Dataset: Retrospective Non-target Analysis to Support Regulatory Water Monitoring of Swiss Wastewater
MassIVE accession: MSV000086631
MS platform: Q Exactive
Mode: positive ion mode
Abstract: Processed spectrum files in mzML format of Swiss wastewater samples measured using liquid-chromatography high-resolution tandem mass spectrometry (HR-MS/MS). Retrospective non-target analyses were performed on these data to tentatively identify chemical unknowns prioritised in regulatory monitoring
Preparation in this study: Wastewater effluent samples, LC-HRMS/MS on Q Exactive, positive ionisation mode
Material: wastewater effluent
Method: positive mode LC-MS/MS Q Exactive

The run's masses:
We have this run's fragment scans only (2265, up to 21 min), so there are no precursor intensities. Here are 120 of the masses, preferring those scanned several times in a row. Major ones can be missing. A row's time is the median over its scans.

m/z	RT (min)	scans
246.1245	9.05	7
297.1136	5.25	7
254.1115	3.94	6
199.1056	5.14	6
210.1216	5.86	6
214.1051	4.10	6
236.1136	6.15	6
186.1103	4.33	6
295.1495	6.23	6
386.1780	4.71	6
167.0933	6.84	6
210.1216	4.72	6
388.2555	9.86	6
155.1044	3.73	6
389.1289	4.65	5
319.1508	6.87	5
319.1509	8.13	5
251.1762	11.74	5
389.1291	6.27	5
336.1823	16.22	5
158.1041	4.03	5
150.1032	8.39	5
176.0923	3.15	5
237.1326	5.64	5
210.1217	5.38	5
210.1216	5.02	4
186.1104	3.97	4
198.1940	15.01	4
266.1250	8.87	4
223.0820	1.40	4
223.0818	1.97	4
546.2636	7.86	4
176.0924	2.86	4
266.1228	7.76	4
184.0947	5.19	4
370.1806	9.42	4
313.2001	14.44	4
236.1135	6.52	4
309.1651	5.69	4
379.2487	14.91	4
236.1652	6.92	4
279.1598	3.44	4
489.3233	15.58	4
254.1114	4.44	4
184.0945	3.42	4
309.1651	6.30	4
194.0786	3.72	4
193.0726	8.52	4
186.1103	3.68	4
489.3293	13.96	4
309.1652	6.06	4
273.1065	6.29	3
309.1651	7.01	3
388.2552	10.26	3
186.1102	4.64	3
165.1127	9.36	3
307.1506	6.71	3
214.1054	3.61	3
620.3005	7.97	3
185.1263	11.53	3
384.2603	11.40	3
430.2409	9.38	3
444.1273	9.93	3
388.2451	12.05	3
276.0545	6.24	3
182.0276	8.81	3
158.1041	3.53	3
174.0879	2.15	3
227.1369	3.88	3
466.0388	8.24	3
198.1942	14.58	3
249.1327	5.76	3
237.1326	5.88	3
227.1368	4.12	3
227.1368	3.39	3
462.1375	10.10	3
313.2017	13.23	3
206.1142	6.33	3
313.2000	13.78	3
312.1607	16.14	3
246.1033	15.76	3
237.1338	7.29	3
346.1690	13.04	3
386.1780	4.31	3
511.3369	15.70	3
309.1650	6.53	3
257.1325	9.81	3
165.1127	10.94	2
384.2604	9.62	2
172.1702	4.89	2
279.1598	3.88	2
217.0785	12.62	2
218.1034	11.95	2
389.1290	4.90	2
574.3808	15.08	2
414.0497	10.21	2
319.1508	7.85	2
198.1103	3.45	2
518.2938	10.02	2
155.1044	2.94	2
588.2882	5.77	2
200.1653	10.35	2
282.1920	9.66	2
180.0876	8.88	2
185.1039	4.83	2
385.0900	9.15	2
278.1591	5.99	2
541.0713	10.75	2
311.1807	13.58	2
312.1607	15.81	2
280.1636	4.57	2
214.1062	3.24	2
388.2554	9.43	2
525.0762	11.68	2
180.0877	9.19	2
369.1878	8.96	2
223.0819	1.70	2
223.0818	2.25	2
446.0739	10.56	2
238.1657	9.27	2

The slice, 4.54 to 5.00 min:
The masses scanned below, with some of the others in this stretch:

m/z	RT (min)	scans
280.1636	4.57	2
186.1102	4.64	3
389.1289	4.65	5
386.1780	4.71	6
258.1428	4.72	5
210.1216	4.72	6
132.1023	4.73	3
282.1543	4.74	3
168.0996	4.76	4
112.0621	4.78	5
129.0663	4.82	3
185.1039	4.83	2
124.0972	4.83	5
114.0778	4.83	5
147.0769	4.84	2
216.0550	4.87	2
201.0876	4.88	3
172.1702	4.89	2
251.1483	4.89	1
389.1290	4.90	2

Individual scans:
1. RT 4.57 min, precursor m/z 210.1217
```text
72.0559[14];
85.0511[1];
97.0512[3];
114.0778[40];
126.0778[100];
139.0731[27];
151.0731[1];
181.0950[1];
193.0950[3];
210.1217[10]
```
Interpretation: Likely formula C6H11N9 ([M+H]+, ion C6H12N9+). Confidence 0.92.

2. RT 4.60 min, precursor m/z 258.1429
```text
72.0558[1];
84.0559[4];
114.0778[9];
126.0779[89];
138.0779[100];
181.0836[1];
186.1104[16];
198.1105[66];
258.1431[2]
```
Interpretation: Ion formula probably C7H16N9O2+. Confidence 0.54.
Peak formulas, by exact mass:
  258.1431 C7H16N9O2+ precursor
  138.0779 C5H8N5+
  84.0559 C3H6N3+

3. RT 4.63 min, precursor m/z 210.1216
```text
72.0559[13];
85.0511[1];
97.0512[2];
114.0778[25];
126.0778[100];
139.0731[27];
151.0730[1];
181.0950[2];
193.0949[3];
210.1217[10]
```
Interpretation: Likely formula C6H11N9 ([M+H]+, ion C6H12N9+). Confidence 0.92.

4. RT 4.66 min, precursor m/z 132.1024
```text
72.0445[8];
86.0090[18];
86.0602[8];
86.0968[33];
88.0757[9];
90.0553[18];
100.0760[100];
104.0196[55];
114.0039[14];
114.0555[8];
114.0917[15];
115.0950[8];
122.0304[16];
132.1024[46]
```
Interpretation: Likely formula C6H13NO2 ([M+H]+, ion C6H14NO2+). Confidence 0.94.
Peak formulas, by exact mass:
  132.1024 C6H14NO2+ precursor
  114.0917 C6H12NO+ (H2O lost)
  100.0760 C5H10NO+ (CH4O lost)
  90.0553 C3H8NO2+ (C3H6 lost)
  88.0757 C4H10NO+ (C2H4O lost)
  86.0968 C5H12N+ (CH2O2 lost)
  86.0602 C4H8NO+ (C2H6O lost)
  72.0445 C3H6NO+ (C3H8O lost)

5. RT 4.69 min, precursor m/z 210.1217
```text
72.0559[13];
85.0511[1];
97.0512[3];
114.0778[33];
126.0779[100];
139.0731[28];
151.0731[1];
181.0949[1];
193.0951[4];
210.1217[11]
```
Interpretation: Likely formula C6H11N9 ([M+H]+, ion C6H12N9+). Confidence 0.92.

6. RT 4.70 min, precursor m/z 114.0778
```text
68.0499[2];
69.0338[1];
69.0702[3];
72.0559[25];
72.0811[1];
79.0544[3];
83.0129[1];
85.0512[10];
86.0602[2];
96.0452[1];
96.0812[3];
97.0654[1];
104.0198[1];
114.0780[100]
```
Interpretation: Likely formula C3H7N5 ([M+H]+, ion C3H8N5+). Confidence 0.98.
Chance of each structure for C3H7N5 [M+H]+:
  1,4-dihydro-1,3,5-triazine-2,6-diamine, NC1=NCN=C(N)N1 0.25
  not listed 0.75

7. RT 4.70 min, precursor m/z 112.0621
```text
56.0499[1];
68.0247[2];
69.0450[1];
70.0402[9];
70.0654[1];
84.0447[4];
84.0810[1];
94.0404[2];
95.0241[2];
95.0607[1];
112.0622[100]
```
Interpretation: Likely formula C3H5N5 ([M+H]+, ion C3H6N5+). Confidence 0.93.
Chance of each structure for C3H5N5 [M+H]+:
  1,3,5-Triazine-2,4-diamine, Nc1ncnc(N)n1 0.47
  1H-1,2,4-Triazole-1-carboximidamide, N=C(N)n1cncn1 0.07
  not listed 0.46

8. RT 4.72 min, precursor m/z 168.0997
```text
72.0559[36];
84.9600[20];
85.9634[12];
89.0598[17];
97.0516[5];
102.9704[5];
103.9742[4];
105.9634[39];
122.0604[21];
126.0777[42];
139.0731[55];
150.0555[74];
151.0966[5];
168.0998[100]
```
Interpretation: Ion formula probably C5H10N7+. The call may need more than this one scan.

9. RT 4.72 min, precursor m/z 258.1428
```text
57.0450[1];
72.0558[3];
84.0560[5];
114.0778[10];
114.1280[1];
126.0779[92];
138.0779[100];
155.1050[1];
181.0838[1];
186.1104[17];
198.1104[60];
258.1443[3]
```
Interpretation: Ion formula probably C7H16N9O2+. Confidence 0.54.
Peak formulas, by exact mass:
  258.1443 C7H16N9O2+ precursor
  138.0779 C5H8N5+
  84.0560 C3H6N3+

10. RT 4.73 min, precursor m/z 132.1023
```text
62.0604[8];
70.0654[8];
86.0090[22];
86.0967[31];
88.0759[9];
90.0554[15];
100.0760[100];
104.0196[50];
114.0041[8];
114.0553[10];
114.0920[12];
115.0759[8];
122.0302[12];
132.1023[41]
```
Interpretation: Likely formula C6H13NO2 ([M+H]+, ion C6H14NO2+). Confidence 0.94.
Peak formulas, by exact mass:
  132.1023 C6H14NO2+ precursor
  115.0759 C6H11O2+ (NH3 lost)
  114.0920 C6H12NO+ (H2O lost)
  100.0760 C5H10NO+ (CH4O lost)
  90.0554 C3H8NO2+ (C3H6 lost)
  88.0759 C4H10NO+ (C2H4O lost)
  86.0967 C5H12N+ (CH2O2 lost)
  70.0654 C4H8N+ (C2H6O2 lost)
  62.0604 C2H8NO+ (C4H6O lost)

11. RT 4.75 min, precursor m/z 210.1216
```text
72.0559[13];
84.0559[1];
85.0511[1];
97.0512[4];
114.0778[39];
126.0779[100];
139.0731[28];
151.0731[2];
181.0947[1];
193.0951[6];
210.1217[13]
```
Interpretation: Likely formula C6H11N9 ([M+H]+, ion C6H12N9+). Confidence 0.92.

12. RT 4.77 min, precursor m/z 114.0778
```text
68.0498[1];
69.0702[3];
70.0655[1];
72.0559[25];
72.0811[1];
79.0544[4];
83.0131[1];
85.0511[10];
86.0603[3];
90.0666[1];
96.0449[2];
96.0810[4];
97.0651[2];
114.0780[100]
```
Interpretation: Likely formula C3H7N5 ([M+H]+, ion C3H8N5+). Confidence 0.98.
Chance of each structure for C3H7N5 [M+H]+:
  1,4-dihydro-1,3,5-triazine-2,6-diamine, NC1=NCN=C(N)N1 0.25
  not listed 0.75

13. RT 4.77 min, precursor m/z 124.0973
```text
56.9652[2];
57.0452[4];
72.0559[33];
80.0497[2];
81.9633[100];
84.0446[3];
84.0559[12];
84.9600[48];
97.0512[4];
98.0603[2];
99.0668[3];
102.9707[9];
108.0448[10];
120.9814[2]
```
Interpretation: Formula: undetermined. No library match.

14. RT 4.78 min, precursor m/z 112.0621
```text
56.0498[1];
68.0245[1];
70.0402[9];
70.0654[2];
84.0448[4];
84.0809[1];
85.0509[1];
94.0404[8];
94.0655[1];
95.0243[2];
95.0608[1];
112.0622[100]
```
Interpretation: Likely formula C3H5N5 ([M+H]+, ion C3H6N5+).

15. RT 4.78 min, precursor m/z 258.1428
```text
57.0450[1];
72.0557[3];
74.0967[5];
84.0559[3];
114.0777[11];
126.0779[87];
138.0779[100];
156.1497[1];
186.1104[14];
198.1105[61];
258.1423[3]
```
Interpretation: Ion formula probably C7H16N9O2+. Confidence 0.54.
Peak formulas, by exact mass:
  258.1423 C7H16N9O2+ precursor
  138.0779 C5H8N5+

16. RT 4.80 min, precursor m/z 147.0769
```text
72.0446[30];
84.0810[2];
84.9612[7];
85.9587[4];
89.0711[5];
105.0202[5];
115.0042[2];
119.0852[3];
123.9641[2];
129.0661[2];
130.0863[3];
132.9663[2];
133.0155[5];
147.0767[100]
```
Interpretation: Likely formula C5H10N2O3 ([M+H]+, ion C5H11N2O3+). Confidence 0.77.
Peak formulas, by exact mass:
  147.0767 C5H11N2O3+ precursor
  129.0661 C5H9N2O2+ (H2O lost)
  89.0711 C3H9N2O+ (C2H2O2 lost)
  72.0446 C3H6NO+ (C2H5NO2 lost)

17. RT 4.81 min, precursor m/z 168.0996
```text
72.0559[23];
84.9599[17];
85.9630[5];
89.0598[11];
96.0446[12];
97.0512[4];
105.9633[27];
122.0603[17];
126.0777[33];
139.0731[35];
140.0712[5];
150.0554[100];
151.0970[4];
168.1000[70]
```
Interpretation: Ion formula probably C5H10N7+. The call may need more than this one scan.

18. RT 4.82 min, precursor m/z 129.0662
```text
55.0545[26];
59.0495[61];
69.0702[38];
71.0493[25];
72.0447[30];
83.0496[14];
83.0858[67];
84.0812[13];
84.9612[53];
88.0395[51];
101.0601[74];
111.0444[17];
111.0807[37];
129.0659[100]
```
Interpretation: Ion formula C5H9N2O2+; adduct and structure open.

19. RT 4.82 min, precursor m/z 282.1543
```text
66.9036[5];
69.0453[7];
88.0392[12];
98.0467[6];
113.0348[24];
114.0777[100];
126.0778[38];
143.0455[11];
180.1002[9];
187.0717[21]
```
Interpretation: Fragments with one fitting formula: 143.0455 C5H7N2O3+, 113.0348 C4H5N2O2+, 88.0392 C3H6NO2+, 69.0453 C3H5N2+. Formula: undetermined. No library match.

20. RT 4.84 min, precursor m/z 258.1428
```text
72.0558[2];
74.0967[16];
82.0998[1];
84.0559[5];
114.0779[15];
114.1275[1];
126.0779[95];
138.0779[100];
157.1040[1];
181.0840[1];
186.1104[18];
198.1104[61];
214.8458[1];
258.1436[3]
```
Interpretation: Ion formula probably C7H16N9O2+. Confidence 0.54.
Peak formulas, by exact mass:
  258.1436 C7H16N9O2+ precursor
  138.0779 C5H8N5+
  84.0559 C3H6N3+

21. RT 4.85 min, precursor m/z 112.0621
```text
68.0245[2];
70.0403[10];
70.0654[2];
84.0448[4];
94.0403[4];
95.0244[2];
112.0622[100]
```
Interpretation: Likely formula C3H5N5 ([M+H]+, ion C3H6N5+).

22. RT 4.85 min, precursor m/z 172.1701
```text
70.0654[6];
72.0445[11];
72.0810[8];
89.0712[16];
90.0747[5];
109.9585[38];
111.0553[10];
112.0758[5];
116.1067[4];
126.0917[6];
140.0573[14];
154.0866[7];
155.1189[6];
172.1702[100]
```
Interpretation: Ion formula probably C10H22NO+.

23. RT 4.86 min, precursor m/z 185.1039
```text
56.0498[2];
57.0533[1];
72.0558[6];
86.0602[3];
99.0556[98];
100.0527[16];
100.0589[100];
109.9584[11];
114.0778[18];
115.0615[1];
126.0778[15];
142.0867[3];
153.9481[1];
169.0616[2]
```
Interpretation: Ion formula probably C7H13N4O2+. A better scan would help confirm this.

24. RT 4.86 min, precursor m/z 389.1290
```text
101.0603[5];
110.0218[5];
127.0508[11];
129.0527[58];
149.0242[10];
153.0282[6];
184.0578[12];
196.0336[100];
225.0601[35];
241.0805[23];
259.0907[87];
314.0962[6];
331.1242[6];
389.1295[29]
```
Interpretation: Tentatively CCOC(=O)NNC(=O)OCCOCCOC(=O)NNC(=O)OCC (C12H22N4O9, [M+Na]+). Confidence 0.55. Likely class: Carboxylic acids and derivatives.
Chance of each structure for C12H22N4O9 [M+Na]+:
  CCOC(=O)NNC(=O)OCCOCCOC(=O)NNC(=O)OCC 0.55
  not listed 0.45
Peak formulas, by exact mass:
  389.1295 C12H22N4NaO9+ precursor
  331.1242 C10H20N4NaO7+ (C2H2O2 lost)
  314.0962 C10H17N3NaO7+ (C2H5NO2 lost)
  259.0907 C8H16N2NaO6+
  241.0805 C8H14N2NaO5+
  225.0601 C6H10N4NaO4+
  196.0336 C5H7N3NaO4+
  153.0282 C4H6N2NaO3+
  149.0242 C8H5O3+
  129.0527 C4H10NaO3+
  127.0508 C5H7N2O2+
  110.0218 C3H5NNaO2+
  101.0603 C5H9O2+

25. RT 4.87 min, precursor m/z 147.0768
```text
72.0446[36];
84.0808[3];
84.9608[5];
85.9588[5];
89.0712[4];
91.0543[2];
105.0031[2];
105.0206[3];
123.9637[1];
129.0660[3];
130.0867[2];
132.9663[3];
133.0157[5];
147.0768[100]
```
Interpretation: Likely formula C5H10N2O3 ([M+H]+, ion C5H11N2O3+). Confidence 0.73.
Peak formulas, by exact mass:
  147.0768 C5H11N2O3+ precursor
  129.0660 C5H9N2O2+ (H2O lost)
  89.0712 C3H9N2O+ (C2H2O2 lost)
  72.0446 C3H6NO+ (C2H5NO2 lost)

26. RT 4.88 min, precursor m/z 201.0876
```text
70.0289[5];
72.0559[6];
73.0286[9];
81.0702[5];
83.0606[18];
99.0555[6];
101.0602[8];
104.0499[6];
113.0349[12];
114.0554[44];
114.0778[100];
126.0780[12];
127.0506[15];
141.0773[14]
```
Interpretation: Ion formula probably C8H13N2O4+.

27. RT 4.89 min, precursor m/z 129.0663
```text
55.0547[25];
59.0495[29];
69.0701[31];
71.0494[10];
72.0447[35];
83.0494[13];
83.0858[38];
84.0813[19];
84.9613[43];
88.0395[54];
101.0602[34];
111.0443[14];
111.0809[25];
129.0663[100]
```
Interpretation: Ion formula C5H9N2O2+; adduct and structure open.

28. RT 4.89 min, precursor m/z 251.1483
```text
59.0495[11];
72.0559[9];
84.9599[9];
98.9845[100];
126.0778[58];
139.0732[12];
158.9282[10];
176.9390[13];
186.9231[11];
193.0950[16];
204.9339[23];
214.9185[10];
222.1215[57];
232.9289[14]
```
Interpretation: Ion formula C8H15N10+; adduct and structure open. This ion alone may not settle the call. Much of the strong signal is not assigned to this ion.

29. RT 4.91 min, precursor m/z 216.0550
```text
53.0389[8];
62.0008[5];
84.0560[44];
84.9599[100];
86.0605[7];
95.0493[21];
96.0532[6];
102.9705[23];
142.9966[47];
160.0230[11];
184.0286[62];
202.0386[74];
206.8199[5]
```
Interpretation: Losses from the precursor: CH4O to 184.0286. Fragments with one fitting formula: 95.0493 C6H7O+, 86.0605 C4H8NO+, 84.0560 C3H6N3+, 53.0389 C4H5+. Formula: undetermined. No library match.

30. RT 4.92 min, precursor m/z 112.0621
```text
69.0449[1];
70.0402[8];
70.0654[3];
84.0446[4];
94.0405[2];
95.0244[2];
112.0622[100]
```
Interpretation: Tentatively 1,3,5-Triazine-2,4-diamine, Nc1ncnc(N)n1 (C3H5N5, [M+H]+).

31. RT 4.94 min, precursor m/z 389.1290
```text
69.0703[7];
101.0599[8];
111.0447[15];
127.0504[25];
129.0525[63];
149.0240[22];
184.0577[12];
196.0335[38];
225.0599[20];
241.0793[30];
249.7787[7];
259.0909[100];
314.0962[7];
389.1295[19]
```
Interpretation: Tentatively CCOC(=O)NNC(=O)OCCOCCOC(=O)NNC(=O)OCC (C12H22N4O9, [M+Na]+). Confidence 0.56. Likely class: Carboxylic acids and derivatives.
Chance of each structure for C12H22N4O9 [M+Na]+:
  CCOC(=O)NNC(=O)OCCOCCOC(=O)NNC(=O)OCC 0.56
  not listed 0.44
Peak formulas, by exact mass:
  389.1295 C12H22N4NaO9+ precursor
  314.0962 C10H17N3NaO7+ (C2H5NO2 lost)
  259.0909 C8H16N2NaO6+
  225.0599 C6H10N4NaO4+
  196.0335 C5H7N3NaO4+
  149.0240 C8H5O3+
  129.0525 C4H10NaO3+
  127.0504 C5H7N2O2+
  111.0447 C6H7O2+
  101.0599 C5H9O2+
  69.0703 C5H9+

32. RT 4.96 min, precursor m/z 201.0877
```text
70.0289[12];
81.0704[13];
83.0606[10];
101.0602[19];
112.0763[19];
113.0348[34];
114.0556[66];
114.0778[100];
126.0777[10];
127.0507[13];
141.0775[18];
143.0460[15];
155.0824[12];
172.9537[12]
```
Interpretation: Ion formula probably C8H13N2O4+. Confidence 0.56.
Peak formulas, by exact mass:
  155.0824 C7H11N2O2+ (CH2O2 lost)
  143.0460 C5H7N2O3+ (C3H6O lost)
  127.0507 C5H7N2O2+ (C3H6O2 lost)
  114.0556 C5H8NO2+ (C3H5NO2 lost)
  113.0348 C4H5N2O2+ (C4H8O2 lost)
  112.0763 C6H10NO+ (C2H3NO3 lost)
  101.0602 C5H9O2+
  83.0606 C4H7N2+
  81.0704 C6H9+
  70.0289 C3H4NO+

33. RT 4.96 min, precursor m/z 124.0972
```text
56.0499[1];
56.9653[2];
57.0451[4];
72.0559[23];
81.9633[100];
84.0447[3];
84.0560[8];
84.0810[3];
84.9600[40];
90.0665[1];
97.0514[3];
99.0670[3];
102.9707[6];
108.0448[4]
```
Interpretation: Formula: undetermined. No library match.

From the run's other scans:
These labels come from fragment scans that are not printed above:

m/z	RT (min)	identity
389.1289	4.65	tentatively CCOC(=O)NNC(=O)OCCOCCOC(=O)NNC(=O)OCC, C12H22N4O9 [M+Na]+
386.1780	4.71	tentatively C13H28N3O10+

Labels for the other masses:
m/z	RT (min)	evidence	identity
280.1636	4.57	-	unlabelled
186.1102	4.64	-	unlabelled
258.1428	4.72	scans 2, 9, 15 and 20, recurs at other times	tentatively C7H16N9O2+ (perhaps background, or a peak's tail)
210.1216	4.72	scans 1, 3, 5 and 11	probably C6H11N9 [M+H]+
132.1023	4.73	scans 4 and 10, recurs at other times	probably C6H13NO2 [M+H]+ (perhaps background, or a peak's tail)
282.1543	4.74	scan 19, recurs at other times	unlabelled (perhaps background, or a peak's tail)
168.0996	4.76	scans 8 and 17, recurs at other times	tentatively C5H10N7+ (perhaps background, or a peak's tail)
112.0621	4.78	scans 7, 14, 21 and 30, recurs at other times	tentatively 1,3,5-Triazine-2,4-diamine, C3H5N5 [M+H]+, usually a lab contaminant (perhaps background, or a peak's tail)
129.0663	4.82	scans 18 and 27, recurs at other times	probably C5H9N2O2+ (perhaps background, or a peak's tail)
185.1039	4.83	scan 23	tentatively C7H13N4O2+
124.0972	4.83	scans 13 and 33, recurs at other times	unlabelled (perhaps background, or a peak's tail)
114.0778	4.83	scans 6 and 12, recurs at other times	probably C3H7N5 [M+H]+ (perhaps background, or a peak's tail)
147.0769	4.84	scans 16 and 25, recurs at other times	probably C5H10N2O3 [M+H]+ (perhaps background, or a peak's tail)
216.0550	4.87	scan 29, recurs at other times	unlabelled (perhaps background, or a peak's tail)
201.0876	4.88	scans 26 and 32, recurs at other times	tentatively C8H13N2O4+ (perhaps background, or a peak's tail)
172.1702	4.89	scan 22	tentatively C10H22NO+
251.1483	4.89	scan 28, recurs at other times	probably C8H15N10+ (the spectrum may be mixed) (perhaps background, or a peak's tail)
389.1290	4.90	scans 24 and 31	tentatively CCOC(=O)NNC(=O)OCCOCCOC(=O)NNC(=O)OCC, C12H22N4O9 [M+Na]+